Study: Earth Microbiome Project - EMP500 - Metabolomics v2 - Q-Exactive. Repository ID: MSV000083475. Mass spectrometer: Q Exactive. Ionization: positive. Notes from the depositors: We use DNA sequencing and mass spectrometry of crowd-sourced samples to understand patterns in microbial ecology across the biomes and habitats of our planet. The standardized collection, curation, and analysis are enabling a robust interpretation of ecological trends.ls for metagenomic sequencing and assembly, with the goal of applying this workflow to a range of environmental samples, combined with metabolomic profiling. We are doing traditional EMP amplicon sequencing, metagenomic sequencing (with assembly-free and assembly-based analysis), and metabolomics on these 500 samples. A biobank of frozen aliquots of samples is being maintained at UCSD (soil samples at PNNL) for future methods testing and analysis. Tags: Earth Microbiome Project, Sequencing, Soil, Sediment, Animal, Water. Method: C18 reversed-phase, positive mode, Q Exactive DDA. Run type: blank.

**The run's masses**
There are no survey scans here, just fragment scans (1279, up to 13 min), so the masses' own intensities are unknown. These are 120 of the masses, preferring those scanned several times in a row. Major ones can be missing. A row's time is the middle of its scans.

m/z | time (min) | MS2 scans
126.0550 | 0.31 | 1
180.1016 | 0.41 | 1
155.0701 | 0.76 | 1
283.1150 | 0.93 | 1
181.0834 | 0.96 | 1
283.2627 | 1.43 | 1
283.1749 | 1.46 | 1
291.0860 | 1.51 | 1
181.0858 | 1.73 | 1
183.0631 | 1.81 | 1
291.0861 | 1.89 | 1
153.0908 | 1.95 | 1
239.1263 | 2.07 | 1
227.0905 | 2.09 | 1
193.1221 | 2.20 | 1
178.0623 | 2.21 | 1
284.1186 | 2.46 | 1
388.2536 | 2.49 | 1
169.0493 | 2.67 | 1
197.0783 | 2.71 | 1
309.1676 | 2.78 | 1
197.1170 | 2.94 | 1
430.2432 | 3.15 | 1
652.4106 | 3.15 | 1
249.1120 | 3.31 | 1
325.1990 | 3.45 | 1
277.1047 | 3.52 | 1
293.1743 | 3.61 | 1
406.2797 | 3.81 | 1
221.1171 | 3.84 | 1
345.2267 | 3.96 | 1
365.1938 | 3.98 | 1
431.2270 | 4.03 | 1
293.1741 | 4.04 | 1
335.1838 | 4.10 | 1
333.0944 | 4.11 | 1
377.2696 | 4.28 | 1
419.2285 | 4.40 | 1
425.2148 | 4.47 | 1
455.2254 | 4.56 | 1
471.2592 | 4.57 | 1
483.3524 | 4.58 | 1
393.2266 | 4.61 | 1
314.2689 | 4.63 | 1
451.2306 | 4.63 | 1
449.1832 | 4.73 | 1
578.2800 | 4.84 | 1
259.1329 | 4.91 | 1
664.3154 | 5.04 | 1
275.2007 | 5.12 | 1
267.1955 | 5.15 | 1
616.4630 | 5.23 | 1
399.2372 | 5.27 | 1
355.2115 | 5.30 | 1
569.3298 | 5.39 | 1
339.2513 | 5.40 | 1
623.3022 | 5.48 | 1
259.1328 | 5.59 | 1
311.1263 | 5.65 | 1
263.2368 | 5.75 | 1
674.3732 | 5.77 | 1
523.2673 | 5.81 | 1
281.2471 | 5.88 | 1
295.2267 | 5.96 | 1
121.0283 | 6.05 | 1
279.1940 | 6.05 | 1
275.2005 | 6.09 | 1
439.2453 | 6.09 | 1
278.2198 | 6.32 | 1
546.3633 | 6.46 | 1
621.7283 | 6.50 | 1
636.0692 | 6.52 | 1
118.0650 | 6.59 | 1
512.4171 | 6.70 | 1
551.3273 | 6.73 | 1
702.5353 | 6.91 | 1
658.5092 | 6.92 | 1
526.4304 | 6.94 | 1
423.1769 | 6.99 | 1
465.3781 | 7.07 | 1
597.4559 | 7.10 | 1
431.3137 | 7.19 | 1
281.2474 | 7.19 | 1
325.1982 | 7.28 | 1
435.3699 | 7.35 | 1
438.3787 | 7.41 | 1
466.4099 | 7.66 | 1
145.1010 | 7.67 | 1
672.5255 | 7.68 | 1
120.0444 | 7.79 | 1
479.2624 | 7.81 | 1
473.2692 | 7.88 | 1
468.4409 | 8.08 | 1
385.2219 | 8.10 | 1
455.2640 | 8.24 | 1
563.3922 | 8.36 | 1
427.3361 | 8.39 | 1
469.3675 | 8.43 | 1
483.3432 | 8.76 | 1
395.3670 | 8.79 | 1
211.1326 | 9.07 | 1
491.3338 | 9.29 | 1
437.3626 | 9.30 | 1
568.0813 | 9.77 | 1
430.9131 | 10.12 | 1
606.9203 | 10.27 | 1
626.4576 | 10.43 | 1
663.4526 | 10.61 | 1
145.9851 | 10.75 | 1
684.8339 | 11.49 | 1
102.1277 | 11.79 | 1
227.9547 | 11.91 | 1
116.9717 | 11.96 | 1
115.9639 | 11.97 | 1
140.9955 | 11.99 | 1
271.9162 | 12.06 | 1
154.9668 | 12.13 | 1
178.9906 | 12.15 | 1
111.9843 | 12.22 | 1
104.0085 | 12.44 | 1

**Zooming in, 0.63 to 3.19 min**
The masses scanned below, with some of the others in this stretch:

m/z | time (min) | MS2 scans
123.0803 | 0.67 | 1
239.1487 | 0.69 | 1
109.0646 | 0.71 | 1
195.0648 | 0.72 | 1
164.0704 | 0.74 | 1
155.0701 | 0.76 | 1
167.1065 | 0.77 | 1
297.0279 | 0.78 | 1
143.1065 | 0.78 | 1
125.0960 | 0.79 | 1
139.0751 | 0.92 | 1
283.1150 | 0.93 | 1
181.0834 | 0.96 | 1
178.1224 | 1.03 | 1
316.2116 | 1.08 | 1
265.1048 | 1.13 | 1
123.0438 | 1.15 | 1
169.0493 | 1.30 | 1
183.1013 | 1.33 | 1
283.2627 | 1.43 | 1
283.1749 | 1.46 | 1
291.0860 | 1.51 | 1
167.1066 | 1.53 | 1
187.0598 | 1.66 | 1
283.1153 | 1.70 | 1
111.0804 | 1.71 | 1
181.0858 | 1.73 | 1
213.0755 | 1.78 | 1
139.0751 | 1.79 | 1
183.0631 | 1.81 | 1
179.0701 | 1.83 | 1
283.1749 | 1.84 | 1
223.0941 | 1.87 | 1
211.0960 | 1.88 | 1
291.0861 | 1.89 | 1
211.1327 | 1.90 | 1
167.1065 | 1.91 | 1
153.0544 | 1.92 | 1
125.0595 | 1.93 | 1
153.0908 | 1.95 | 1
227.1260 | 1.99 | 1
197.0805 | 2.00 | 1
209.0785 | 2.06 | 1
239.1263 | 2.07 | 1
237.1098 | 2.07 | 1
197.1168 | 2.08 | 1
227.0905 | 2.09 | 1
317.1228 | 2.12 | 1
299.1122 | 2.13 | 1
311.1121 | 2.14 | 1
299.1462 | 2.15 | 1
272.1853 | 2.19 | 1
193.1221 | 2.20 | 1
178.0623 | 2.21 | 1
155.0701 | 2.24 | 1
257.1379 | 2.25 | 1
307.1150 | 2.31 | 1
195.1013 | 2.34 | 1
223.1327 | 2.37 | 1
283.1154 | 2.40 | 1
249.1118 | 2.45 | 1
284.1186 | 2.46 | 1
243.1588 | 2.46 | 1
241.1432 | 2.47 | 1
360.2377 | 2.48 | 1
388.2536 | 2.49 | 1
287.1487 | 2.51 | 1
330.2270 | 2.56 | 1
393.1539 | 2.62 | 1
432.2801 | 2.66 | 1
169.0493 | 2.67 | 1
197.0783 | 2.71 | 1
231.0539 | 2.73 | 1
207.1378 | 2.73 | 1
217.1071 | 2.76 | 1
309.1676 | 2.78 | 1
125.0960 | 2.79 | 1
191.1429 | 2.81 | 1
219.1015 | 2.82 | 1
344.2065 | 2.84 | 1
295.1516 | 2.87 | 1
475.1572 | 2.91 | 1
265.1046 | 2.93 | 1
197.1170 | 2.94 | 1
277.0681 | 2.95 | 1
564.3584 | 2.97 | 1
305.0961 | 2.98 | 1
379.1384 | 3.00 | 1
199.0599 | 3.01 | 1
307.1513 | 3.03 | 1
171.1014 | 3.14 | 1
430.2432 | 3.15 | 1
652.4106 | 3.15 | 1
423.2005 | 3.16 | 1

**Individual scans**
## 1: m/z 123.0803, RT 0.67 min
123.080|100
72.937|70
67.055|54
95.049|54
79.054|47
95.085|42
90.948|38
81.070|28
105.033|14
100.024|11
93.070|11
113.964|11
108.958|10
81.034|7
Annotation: Composition C8H11O+; not identified further.
Peak formulas, by exact mass:
- 67.055 C5H7+ loss of C3H4O
- 79.054 C6H7+ loss of C2H4O
- 81.034 C5H5O+ loss of C3H6
- 81.070 C6H9+ loss of C2H2O
- 93.070 C7H9+ loss of CH2O
- 95.049 C6H7O+ loss of C2H4
- 95.085 C7H11+ loss of CO
- 123.080 C8H11O+ (precursor)

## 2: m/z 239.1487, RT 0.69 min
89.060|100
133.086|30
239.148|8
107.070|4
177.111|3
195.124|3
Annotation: Likely pentaethylene glycol, OCCOCCOCCOCCOCCO (C10H22O6, [M+H]+). Class: Organooxygen compounds.
Structure candidates for C10H22O6 [M+H]+, most likely first:
- 0.90 pentaethylene glycol, OCCOCCOCCOCCOCCO
- 0.10 something else
Peak formulas, by exact mass:
- 89.060 C4H9O2+ from *CCOCCO
- 133.086 C6H13O3+ from *CCOCCOCCO
- 239.148 C10H23O6+ (precursor)

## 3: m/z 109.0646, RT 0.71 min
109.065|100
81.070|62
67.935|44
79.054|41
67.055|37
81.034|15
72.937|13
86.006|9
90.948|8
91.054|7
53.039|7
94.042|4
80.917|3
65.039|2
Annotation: Ion C7H9O+, likely [M+H]+ of C7H8O; structure open.
Structure candidates for C7H8O [M+H]+, most likely first:
- 0.11 Benzyl alcohol, OCc1ccccc1
- 0.89 something else
Peak formulas, by exact mass:
- 53.039 C4H5+ loss of C3H4O
- 67.055 C5H7+ loss of C2H2O
- 79.054 C6H7+ loss of CH2O
- 81.034 C5H5O+ loss of C2H4
- 81.070 C6H9+ loss of CO
- 91.054 C7H7+ loss of H2O
- 109.065 C7H9O+ (precursor)

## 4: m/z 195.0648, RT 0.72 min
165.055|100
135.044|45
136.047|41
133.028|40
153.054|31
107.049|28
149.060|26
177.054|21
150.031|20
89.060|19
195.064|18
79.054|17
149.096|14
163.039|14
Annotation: Ion C10H11O4+, likely [M+H]+ of C10H10O4; structure open.
Peak formulas, by exact mass:
- 79.054 C6H7+ loss of C4H4O4
- 107.049 C7H7O+ loss of C3H4O3
- 133.028 C8H5O2+ loss of C2H6O2
- 135.044 C8H7O2+ loss of C2H4O2
- 149.060 C9H9O2+ loss of CH2O2
- 150.031 C8H6O3+•
- 153.054 C8H9O3+ loss of C2H2O
- 163.039 C9H7O3+ loss of CH4O
- 165.055 C9H9O3+ loss of CH2O
- 177.054 C10H9O3+ loss of H2O
- 195.064 C10H11O4+ (precursor)

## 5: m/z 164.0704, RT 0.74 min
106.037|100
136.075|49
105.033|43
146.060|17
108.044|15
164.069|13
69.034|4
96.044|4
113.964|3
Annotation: Composition C9H10NO2+; not identified further.
Peak formulas, by exact mass:
- 105.033 C7H5O+ loss of C2H5NO
- 108.044 C6H6NO+ loss of C3H4O
- 136.075 C8H10NO+ loss of CO
- 146.060 C9H8NO+ loss of H2O
- 164.069 C9H10NO2+ (precursor)

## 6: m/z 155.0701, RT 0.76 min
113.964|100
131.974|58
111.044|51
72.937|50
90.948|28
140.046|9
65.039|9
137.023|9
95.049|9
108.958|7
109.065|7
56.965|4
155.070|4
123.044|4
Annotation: Ion C8H11O3+, likely [M+H]+ of C8H10O3; structure open. Much of the strong signal is not assigned to this ion.

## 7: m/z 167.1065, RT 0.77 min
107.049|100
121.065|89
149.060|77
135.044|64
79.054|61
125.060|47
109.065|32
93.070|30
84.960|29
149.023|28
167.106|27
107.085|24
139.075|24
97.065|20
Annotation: Ion C10H15O2+, likely [M+H]+ of C10H14O2; structure open.
Peak formulas, by exact mass:
- 79.054 C6H7+ loss of C4H8O2
- 93.070 C7H9+ loss of C3H6O2
- 97.065 C6H9O+ loss of C4H6O
- 107.049 C7H7O+ loss of C3H8O
- 107.085 C8H11+ loss of C2H4O2
- 109.065 C7H9O+ loss of C3H6O
- 121.065 C8H9O+ loss of C2H6O
- 125.060 C7H9O2+ loss of C3H6
- 139.075 C8H11O2+ loss of C2H4
- 167.106 C10H15O2+ (precursor)

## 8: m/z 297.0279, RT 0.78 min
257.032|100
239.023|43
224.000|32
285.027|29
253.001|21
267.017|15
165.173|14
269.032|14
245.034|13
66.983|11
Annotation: Mass differences fit CO to 269.032, CH2O to 267.017. No confident formula. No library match.

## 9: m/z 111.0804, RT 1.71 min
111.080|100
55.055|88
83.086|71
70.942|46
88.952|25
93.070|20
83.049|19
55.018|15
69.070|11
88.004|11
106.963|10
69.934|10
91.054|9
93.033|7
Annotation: Composition C7H11O+; not identified further.
Peak formulas, by exact mass:
- 55.018 C3H3O+ loss of C4H8
- 55.055 C4H7+ loss of C3H4O
- 69.070 C5H9+ loss of C2H2O
- 83.049 C5H7O+ loss of C2H4
- 83.086 C6H11+ loss of CO
- 93.070 C7H9+ loss of H2O
- 111.080 C7H11O+ (precursor)

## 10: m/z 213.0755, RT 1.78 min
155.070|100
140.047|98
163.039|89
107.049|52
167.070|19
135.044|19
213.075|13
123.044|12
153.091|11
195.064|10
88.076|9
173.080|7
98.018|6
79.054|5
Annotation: Likely Danielone, COc1cc(C(=O)CO)cc(OC)c1O (C10H12O5, [M+H]+).
Structure candidates for C10H12O5 [M+H]+, most likely first:
- 0.75 Danielone, COc1cc(C(=O)CO)cc(OC)c1O
- 0.25 something else
Peak formulas, by exact mass:
- 79.054 C6H7+ loss of C4H6O5
- 107.049 C7H7O+ loss of C3H6O4
- 123.044 C7H7O2+ loss of C3H6O3
- 135.044 C8H7O2+ methylenedioxybenzyl or methoxybenzoyl
- 140.047 C7H8O3+•
- 155.070 C8H11O3+ from *c1cc(OC)c(O)c(OC)c1
- 163.039 C9H7O3+
- 167.070 C9H11O3+ loss of CH2O2
- 195.064 C10H11O4+ loss of H2O
- 213.075 C10H13O5+ (precursor)

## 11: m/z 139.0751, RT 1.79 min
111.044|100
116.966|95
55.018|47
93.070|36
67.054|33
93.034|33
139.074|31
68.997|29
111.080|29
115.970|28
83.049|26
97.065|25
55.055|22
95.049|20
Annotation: Ion C8H11O2+, likely [M+H]+ of C8H10O2; structure open.
Peak formulas, by exact mass:
- 55.018 C3H3O+ loss of C5H8O
- 55.055 C4H7+ loss of C4H4O2
- 67.054 C5H7+ loss of C3H4O2
- 68.997 C3HO2+ loss of C5H10
- 83.049 C5H7O+ loss of C3H4O
- 93.034 C6H5O+ loss of C2H6O
- 93.070 C7H9+ loss of CH2O2
- 95.049 C6H7O+ loss of C2H4O
- 97.065 C6H9O+ loss of C2H2O
- 111.044 C6H7O2+ loss of C2H4
- 111.080 C7H11O+ loss of CO
- 139.074 C8H11O2+ (precursor)

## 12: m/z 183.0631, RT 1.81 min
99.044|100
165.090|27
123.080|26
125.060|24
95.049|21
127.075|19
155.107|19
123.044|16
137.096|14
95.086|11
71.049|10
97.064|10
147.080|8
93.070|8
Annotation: Small ions: 127.075 C7H11O2+, 125.060 C7H9O2+, 123.080 C8H11O+, 99.044 C5H7O2+, 97.064 C6H9O+, 95.049 C6H7O+, 71.049 C4H7O+. No confident formula. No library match.

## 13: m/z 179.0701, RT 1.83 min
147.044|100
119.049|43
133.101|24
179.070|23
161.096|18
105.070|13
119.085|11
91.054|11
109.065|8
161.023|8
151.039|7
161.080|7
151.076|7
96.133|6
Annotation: Tentatively Methyl 4-hydroxycinnamate, COC(=O)C=Cc1ccc(O)cc1 or a related isomer (C10H10O3, [M+H]+).
Structure candidates for C10H10O3 [M+H]+, most likely first:
- 0.39 Methyl 4-hydroxycinnamate, COC(=O)C=Cc1ccc(O)cc1
- 0.07 Coniferyl aldehyde, COc1cc(C=CC=O)ccc1O
- 0.54 something else
Peak formulas, by exact mass:
- 91.054 C7H7+ loss of C3H4O3
- 105.070 C8H9+ loss of C2H2O3
- 109.065 C7H9O+ loss of C3H2O2
- 119.049 C8H7O+ loss of C2H4O2
- 147.044 C9H7O2+ loss of CH4O
- 151.039 C8H7O3+ loss of C2H4
- 151.076 C9H11O2+ loss of CO
- 179.070 C10H11O3+ (precursor)

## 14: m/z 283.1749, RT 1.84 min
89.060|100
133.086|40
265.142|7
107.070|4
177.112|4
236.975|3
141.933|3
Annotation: Likely Hexaethylene glycol, OCCOCCOCCOCCOCCOCCO (C12H26O7, [M+H]+).
Structure candidates for C12H26O7 [M+H]+, most likely first:
- 0.82 Hexaethylene glycol, OCCOCCOCCOCCOCCOCCO
- 0.18 something else
Peak formulas, by exact mass:
- 89.060 C4H9O2+ from *CCOCCO
- 133.086 C6H13O3+ from *CCOCCOCCO

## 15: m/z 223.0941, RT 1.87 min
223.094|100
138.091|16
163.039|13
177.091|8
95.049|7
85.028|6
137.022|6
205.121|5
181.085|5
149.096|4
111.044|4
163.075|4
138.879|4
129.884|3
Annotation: Ion formula probably C10H16NaO4+. This ion alone may not settle the call.

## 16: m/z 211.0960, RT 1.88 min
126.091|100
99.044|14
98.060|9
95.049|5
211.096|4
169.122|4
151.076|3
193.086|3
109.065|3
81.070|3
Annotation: Ion formula probably C11H15O4+. A better scan would help confirm this. Much of the strong signal is not assigned to this ion.

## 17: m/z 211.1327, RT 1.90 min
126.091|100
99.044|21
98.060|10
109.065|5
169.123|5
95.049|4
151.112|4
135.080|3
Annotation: Ion C12H19O3+, likely [M+H]+ of C12H18O3; structure open.

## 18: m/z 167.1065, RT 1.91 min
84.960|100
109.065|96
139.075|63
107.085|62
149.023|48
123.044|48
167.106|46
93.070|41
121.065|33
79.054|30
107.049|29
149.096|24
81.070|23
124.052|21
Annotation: Ion C10H15O2+, likely [M+H]+ of C10H14O2; structure open.
Peak formulas, by exact mass:
- 79.054 C6H7+ loss of C4H8O2
- 81.070 C6H9+ loss of C4H6O2
- 93.070 C7H9+ loss of C3H6O2
- 107.049 C7H7O+ loss of C3H8O
- 107.085 C8H11+ loss of C2H4O2
- 109.065 C7H9O+ loss of C3H6O
- 121.065 C8H9O+ loss of C2H6O
- 123.044 C7H7O2+ loss of C3H8
- 124.052 C7H8O2+•
- 139.075 C8H11O2+ loss of C2H4
- 149.096 C10H13O+ loss of H2O
- 167.106 C10H15O2+ (precursor)

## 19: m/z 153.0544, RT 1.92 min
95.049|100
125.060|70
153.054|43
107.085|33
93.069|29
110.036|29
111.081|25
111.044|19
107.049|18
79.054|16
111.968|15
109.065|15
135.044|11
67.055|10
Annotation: Ion C8H9O3+, likely [M+H]+ of C8H8O3; structure open.
Structure candidates for C8H8O3 [M+H]+, most likely first:
- 0.17 Vanillin, COc1cc(C=O)ccc1O
- 0.08 2-Hydroxy-5-methoxybenzaldehyde, COc1ccc(O)c(C=O)c1
- 0.05 Ortho-Vanillin, COc1cccc(C=O)c1O
- 0.04 2-hydroxy-4-methoxybenzaldehyde, COc1ccc(C=O)c(O)c1
- 0.66 something else
Peak formulas, by exact mass:
- 67.055 C5H7+ loss of C3H2O3
- 79.054 C6H7+ loss of C2H2O3
- 95.049 C6H7O+ loss of C2H2O2
- 107.049 C7H7O+ loss of CH2O2
- 109.065 C7H9O+ loss of CO2
- 110.036 C6H6O2+•
- 111.044 C6H7O2+ loss of C2H2O
- 125.060 C7H9O2+ loss of CO
- 135.044 C8H7O2+ loss of H2O
- 153.054 C8H9O3+ (precursor)

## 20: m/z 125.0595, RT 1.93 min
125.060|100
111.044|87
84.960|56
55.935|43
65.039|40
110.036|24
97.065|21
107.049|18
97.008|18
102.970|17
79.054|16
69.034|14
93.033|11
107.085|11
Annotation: Ion C7H9O2+, likely [M+H]+ of C7H8O2; structure open.
Structure candidates for C7H8O2 [M+H]+, most likely first:
- 0.11 Guaiacol, COc1ccccc1O
- 0.05 3-methoxyphenol, COc1cccc(O)c1
- 0.04 4-Methoxyphenol, COc1ccc(O)cc1
- 0.03 Methylhydroquinone, Cc1cc(O)ccc1O
- 0.77 something else
Peak formulas, by exact mass:
- 65.039 C5H5+ loss of C2H4O2
- 69.034 C4H5O+ loss of C3H4O
- 79.054 C6H7+ loss of CH2O2
- 93.033 C6H5O+ loss of CH4O
- 97.065 C6H9O+ loss of CO
- 107.049 C7H7O+ loss of H2O
- 110.036 C6H6O2+•
- 111.044 C6H7O2+ loss of CH2
- 125.060 C7H9O2+ (precursor)

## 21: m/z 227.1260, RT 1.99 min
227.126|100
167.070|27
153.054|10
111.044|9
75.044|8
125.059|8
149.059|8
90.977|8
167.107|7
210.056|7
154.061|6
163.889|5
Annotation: Small ions: 167.070 C9H11O3+, 154.061 C6H8N3O2+, 75.044 C3H7O2+. No confident formula. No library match.

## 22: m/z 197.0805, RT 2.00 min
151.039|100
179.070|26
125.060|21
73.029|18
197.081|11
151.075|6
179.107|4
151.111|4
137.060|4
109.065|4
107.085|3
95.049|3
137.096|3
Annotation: [M+H]+ of C10H12O4; best candidate, uncertain: beta-Hydroxypropiovanillone, COc1cc(C(=O)CCO)ccc1O. Class: Organooxygen compounds.
Structure candidates for C10H12O4 [M+H]+, most likely first:
- 0.57 beta-Hydroxypropiovanillone, COc1cc(C(=O)CCO)ccc1O
- 0.03 3-hydroxy-1-(3-hydroxy-4-methoxyphenyl)propan-1-one, COc1ccc(C(=O)CCO)cc1O
- 0.40 something else
Peak formulas, by exact mass:
- 73.029 C3H5O2+ loss of C7H8O2
- 125.060 C7H9O2+ loss of C3H4O2
- 151.039 C8H7O3+ loss of C2H6O
- 151.075 C9H11O2+ loss of CH2O2
- 179.070 C10H11O3+ loss of H2O
- 197.081 C10H13O4+ (precursor)

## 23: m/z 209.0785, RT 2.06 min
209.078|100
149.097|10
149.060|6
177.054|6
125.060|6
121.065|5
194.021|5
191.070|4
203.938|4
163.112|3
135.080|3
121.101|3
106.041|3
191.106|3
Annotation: Composition C9H14NaO4+; not identified further. This ion alone may not settle the call.
Peak formulas, by exact mass:
- 106.041 C7H6O+•
- 121.065 C8H9O+
- 125.060 C7H9O2+ loss of C2H5NaO2
- 135.080 C9H11O+
- 149.060 C9H9O2+
- 209.078 C9H14NaO4+ (precursor)

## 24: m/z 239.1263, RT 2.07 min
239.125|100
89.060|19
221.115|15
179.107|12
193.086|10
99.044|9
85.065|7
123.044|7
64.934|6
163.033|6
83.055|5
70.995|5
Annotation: Ion formula probably C11H20NaO4+. A better scan would help confirm this.
Peak formulas, by exact mass:
- 85.065 C5H9O+ loss of C6H11NaO3
- 89.060 C4H9O2+ loss of C7H11NaO2
- 99.044 C5H7O2+ loss of C6H13NaO2
- 123.044 C7H7O2+
- 179.107 C11H15O2+
- 221.115 C11H18NaO3+ loss of H2O
- 239.125 C11H20NaO4+ (precursor)

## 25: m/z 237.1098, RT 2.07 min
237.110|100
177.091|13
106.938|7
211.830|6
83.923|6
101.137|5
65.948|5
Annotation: Ion formula probably C11H18NaO4+. This ion alone may not settle the call.

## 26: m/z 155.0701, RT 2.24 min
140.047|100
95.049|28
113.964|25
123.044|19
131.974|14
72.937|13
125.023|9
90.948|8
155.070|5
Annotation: Ion C8H11O3+, likely [M+H]+ of C8H10O3; structure open.
Structure candidates for C8H10O3 [M+H]+, most likely first:
- 0.49 Syringol, COc1cccc(OC)c1O
- 0.05 2,5-Dimethoxyphenol, COc1ccc(OC)c(O)c1
- 0.46 something else
Peak formulas, by exact mass:
- 95.049 C6H7O+ loss of C2H4O2
- 123.044 C7H7O2+ loss of CH4O
- 125.023 C6H5O3+ loss of C2H6
- 140.047 C7H8O3+•
- 155.070 C8H11O3+ (precursor)

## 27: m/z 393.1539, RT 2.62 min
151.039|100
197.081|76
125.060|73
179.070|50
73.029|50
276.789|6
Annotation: Composition C20H25O8+; not identified further.
Peak formulas, by exact mass:
- 73.029 C3H5O2+
- 125.060 C7H9O2+
- 151.039 C8H7O3+
- 179.070 C10H11O3+
- 197.081 C10H13O4+ loss of C10H12O4

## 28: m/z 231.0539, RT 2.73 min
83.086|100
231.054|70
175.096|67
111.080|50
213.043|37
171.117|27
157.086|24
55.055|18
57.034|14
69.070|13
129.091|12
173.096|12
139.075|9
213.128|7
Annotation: Mass differences fit H2O to 213.043. Small ions: 111.080 C7H11O+, 83.086 C6H11+, 69.070 C5H9+, 57.034 C3H5O+, 55.055 C4H7+. No confident formula. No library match.

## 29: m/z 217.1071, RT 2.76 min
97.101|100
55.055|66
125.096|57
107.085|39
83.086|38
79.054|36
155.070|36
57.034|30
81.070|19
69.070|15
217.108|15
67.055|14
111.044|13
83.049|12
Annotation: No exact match. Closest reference: Azelaic acid, O=C(O)CCCCCCCC(=O)O ([M+H]+ 189.1121), shifted by +27.9949 (+CO). That gives C10H16O5 ([M+H]+). The link is tentative.
Peak formulas, by exact mass:
- 55.055 C4H7+ loss of C6H10O5
- 57.034 C3H5O+ loss of C7H12O4
- 67.055 C5H7+ loss of C5H10O5
- 69.070 C5H9+ loss of C5H8O5
- 79.054 C6H7+ loss of C4H10O5
- 81.070 C6H9+ loss of C4H8O5
- 83.049 C5H7O+ loss of C5H10O4
- 83.086 C6H11+ loss of C4H6O5
- 97.101 C7H13+ loss of C3H4O5
- 107.085 C8H11+ loss of C2H6O5
- 111.044 C6H7O2+ loss of C4H10O3
- 125.096 C8H13O+ loss of C2H4O4
- 217.108 C10H17O5+ (precursor)

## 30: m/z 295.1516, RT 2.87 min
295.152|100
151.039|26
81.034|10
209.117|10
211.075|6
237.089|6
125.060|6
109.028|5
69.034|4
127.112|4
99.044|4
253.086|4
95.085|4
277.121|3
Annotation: Composition C14H24NaO5+; not identified further. This ion alone may not settle the call.
Peak formulas, by exact mass:
- 69.034 C4H5O+
- 81.034 C5H5O+
- 95.085 C7H11+
- 99.044 C5H7O2+ loss of C9H17NaO3
- 109.028 C6H5O2+
- 125.060 C7H9O2+ loss of C7H15NaO3
- 127.112 C8H15O+ loss of C6H9NaO4
- 151.039 C8H7O3+
- 209.117 C12H17O3+
- 295.152 C14H24NaO5+ (precursor)

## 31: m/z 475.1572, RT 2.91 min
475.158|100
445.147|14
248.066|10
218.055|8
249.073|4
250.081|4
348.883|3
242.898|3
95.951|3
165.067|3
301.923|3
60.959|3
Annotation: Ion C22H28NaO10+, likely [M+Na]+ of C22H28O10; structure open.
Structure candidates for C22H28O10 [M+Na]+, most likely first:
- 0.11 COc1cc(C(O)C(CO)Oc2c(OC)cc(C(=O)CCO)cc2OC)cc(OC)c1O (in silico)
- 0.03 COc1cc(C(O)C(CO)Oc2c(OC)cc(C3OC3CO)cc2OC)cc(OC)c1O (in silico)
- 0.86 something else
Peak formulas, by exact mass:
- 218.055 C10H11NaO4+•
- 248.066 C11H13NaO5+•
- 249.073 C11H14NaO5+
- 250.081 C11H15NaO5+•
- 445.147 C21H26NaO9+ loss of CH2O
- 475.158 C22H28NaO10+ (precursor)

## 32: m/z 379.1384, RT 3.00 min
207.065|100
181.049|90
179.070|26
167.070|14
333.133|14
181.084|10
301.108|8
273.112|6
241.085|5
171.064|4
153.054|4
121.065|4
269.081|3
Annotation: Ion C19H23O8+, likely [M+H]+ of C19H22O8; structure open.
Structure candidates for C19H22O8 [M+H]+, most likely first:
- 0.19 COc1cc(C(=O)C(CO)c2cc(OC)c(O)c(OC)c2)cc(OC)c1O
- 0.07 COc1cc(C(=O)C(CO)Oc2c(OC)cccc2OC)cc(OC)c1O
- 0.74 something else
Peak formulas, by exact mass:
- 167.070 C9H11O3+
- 179.070 C10H11O3+
- 181.049 C9H9O4+ loss of C10H14O4
- 207.065 C11H11O4+ loss of C8H12O4
- 241.085 C15H13O3+ loss of C4H10O5
- 273.112 C16H17O4+ loss of C3H6O4
- 301.108 C17H17O5+ loss of C2H6O3
- 333.133 C18H21O6+ loss of CH2O2

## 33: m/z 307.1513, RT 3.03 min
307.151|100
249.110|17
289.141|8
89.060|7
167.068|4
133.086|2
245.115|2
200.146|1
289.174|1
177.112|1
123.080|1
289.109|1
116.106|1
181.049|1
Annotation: Ion C15H24NaO5+, likely [M+Na]+ of C15H24O5; structure open.
Structure candidates for C15H24O5 [M+Na]+, most likely first:
- 0.15 Dihydroartemisinin, CC1CCC2C(C)C(O)OC3OC4(C)CCC1C32OO4
- 0.85 something else
Peak formulas, by exact mass:
- 89.060 C4H9O2+
- 123.080 C8H11O+ loss of C7H13NaO4
- 133.086 C6H13O3+ loss of C9H11NaO2
- 167.068 C7H12NaO3+ loss of C8H12O2
- 177.112 C8H17O4+ loss of C7H7NaO
- 181.049 C9H9O4+
- 245.115 C13H18NaO3+ loss of C2H6O2
- 249.110 C12H18NaO4+ loss of C3H6O
- 289.141 C15H22NaO4+ loss of H2O
- 307.151 C15H24NaO5+ (precursor)

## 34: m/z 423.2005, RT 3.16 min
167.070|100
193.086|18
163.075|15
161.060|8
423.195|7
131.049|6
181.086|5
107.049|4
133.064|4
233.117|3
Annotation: Composition C22H31O8+; not identified further.
Peak formulas, by exact mass:
- 131.049 C9H7O+
- 161.060 C10H9O2+
- 163.075 C10H11O2+
- 167.070 C9H11O3+
- 181.086 C10H13O3+
- 193.086 C11H13O3+

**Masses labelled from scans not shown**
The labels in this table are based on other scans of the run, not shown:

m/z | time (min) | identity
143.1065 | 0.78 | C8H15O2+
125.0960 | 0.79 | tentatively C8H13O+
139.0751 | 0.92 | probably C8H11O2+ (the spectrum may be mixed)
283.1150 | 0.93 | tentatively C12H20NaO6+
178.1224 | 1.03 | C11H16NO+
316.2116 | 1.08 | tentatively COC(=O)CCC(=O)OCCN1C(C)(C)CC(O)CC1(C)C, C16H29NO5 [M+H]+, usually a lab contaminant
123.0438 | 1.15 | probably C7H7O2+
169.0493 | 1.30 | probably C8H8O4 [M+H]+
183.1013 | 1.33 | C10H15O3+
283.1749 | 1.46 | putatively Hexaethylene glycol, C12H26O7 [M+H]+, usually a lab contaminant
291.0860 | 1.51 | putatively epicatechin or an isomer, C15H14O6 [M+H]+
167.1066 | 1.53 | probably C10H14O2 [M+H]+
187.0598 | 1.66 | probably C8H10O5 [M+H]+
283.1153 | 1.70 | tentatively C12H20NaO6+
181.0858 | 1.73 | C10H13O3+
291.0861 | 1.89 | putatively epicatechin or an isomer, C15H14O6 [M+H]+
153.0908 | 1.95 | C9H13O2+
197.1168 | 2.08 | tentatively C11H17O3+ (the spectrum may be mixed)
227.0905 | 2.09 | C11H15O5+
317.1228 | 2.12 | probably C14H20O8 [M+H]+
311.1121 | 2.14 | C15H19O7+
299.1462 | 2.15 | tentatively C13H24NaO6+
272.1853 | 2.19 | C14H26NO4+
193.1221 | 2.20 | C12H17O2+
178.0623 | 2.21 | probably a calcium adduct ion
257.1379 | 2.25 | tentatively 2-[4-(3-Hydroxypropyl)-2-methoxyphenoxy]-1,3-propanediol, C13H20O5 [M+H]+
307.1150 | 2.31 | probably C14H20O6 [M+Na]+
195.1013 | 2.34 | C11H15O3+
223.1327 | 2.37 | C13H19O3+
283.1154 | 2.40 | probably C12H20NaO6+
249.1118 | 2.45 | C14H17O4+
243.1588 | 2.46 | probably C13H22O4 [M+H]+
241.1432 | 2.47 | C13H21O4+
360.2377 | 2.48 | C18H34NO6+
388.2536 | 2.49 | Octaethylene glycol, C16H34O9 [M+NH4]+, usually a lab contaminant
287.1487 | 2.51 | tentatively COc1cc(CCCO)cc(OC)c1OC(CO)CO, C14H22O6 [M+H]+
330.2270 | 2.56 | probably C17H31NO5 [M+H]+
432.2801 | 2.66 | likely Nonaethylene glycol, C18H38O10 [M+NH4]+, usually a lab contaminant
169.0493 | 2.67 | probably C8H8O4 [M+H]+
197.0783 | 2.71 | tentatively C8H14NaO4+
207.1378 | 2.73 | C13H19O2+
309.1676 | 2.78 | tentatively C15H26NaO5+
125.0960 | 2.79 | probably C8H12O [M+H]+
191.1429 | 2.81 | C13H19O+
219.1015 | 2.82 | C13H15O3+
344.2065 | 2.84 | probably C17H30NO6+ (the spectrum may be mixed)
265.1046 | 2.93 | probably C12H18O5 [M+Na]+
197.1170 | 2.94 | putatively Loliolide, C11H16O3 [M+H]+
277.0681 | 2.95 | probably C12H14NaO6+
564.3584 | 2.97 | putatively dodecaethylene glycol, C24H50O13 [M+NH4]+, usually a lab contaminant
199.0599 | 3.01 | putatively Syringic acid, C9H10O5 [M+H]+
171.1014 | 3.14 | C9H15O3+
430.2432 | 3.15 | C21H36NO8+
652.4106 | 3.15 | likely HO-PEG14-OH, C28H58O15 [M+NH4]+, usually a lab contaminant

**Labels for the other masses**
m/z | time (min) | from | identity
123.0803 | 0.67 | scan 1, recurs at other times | C8H11O+ (perhaps background, or a peak's tail)
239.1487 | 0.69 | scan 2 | likely pentaethylene glycol, C10H22O6 [M+H]+, usually a lab contaminant
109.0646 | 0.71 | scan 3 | probably C7H8O [M+H]+
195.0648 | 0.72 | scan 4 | probably C10H10O4 [M+H]+
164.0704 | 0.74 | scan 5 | C9H10NO2+
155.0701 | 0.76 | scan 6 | probably C8H10O3 [M+H]+ (the spectrum may be mixed)
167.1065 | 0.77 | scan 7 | probably C10H14O2 [M+H]+
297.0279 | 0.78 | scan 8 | unknown
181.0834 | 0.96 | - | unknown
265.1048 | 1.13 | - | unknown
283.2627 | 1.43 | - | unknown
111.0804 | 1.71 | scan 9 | C7H11O+
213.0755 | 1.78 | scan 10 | likely Danielone, C10H12O5 [M+H]+
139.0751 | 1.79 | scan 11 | probably C8H10O2 [M+H]+
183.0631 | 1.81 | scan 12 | unknown
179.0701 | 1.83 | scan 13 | tentatively Methyl 4-hydroxycinnamate or an isomer, C10H10O3 [M+H]+
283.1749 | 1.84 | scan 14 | likely Hexaethylene glycol, C12H26O7 [M+H]+, usually a lab contaminant
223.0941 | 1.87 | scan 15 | tentatively C10H16NaO4+
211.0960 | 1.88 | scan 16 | tentatively C11H15O4+ (the spectrum may be mixed)
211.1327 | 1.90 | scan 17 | probably C12H18O3 [M+H]+
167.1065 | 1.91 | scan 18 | probably C10H14O2 [M+H]+
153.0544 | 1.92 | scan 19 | probably C8H8O3 [M+H]+
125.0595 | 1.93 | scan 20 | probably C7H8O2 [M+H]+
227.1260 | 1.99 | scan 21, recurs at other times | unknown (perhaps background, or a peak's tail)
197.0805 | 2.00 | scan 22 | tentatively beta-Hydroxypropiovanillone, C10H12O4 [M+H]+
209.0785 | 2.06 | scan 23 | probably C9H14NaO4+
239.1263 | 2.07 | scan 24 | tentatively C11H20NaO4+
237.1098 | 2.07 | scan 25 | tentatively C11H18NaO4+
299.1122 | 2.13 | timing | probably [M+H-H2O]+ of the molecule that gives 317.1228 (C14H20O8)
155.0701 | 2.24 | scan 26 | probably C8H10O3 [M+H]+
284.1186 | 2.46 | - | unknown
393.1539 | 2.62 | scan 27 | C20H25O8+
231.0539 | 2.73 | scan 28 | unknown
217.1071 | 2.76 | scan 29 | probably C10H16O5 [M+H]+
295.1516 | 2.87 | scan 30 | probably C14H24NaO5+
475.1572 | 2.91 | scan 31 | probably C22H28O10 [M+Na]+
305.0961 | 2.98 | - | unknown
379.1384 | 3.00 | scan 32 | probably C19H22O8 [M+H]+
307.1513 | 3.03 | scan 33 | probably C15H24O5 [M+Na]+
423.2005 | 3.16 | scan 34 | C22H31O8+

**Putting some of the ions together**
- At 2.12 min, 2 masses probably come from one molecule, C14H20O8: 317.1228 [M+H]+ and 299.1122 [M+H-H2O]+.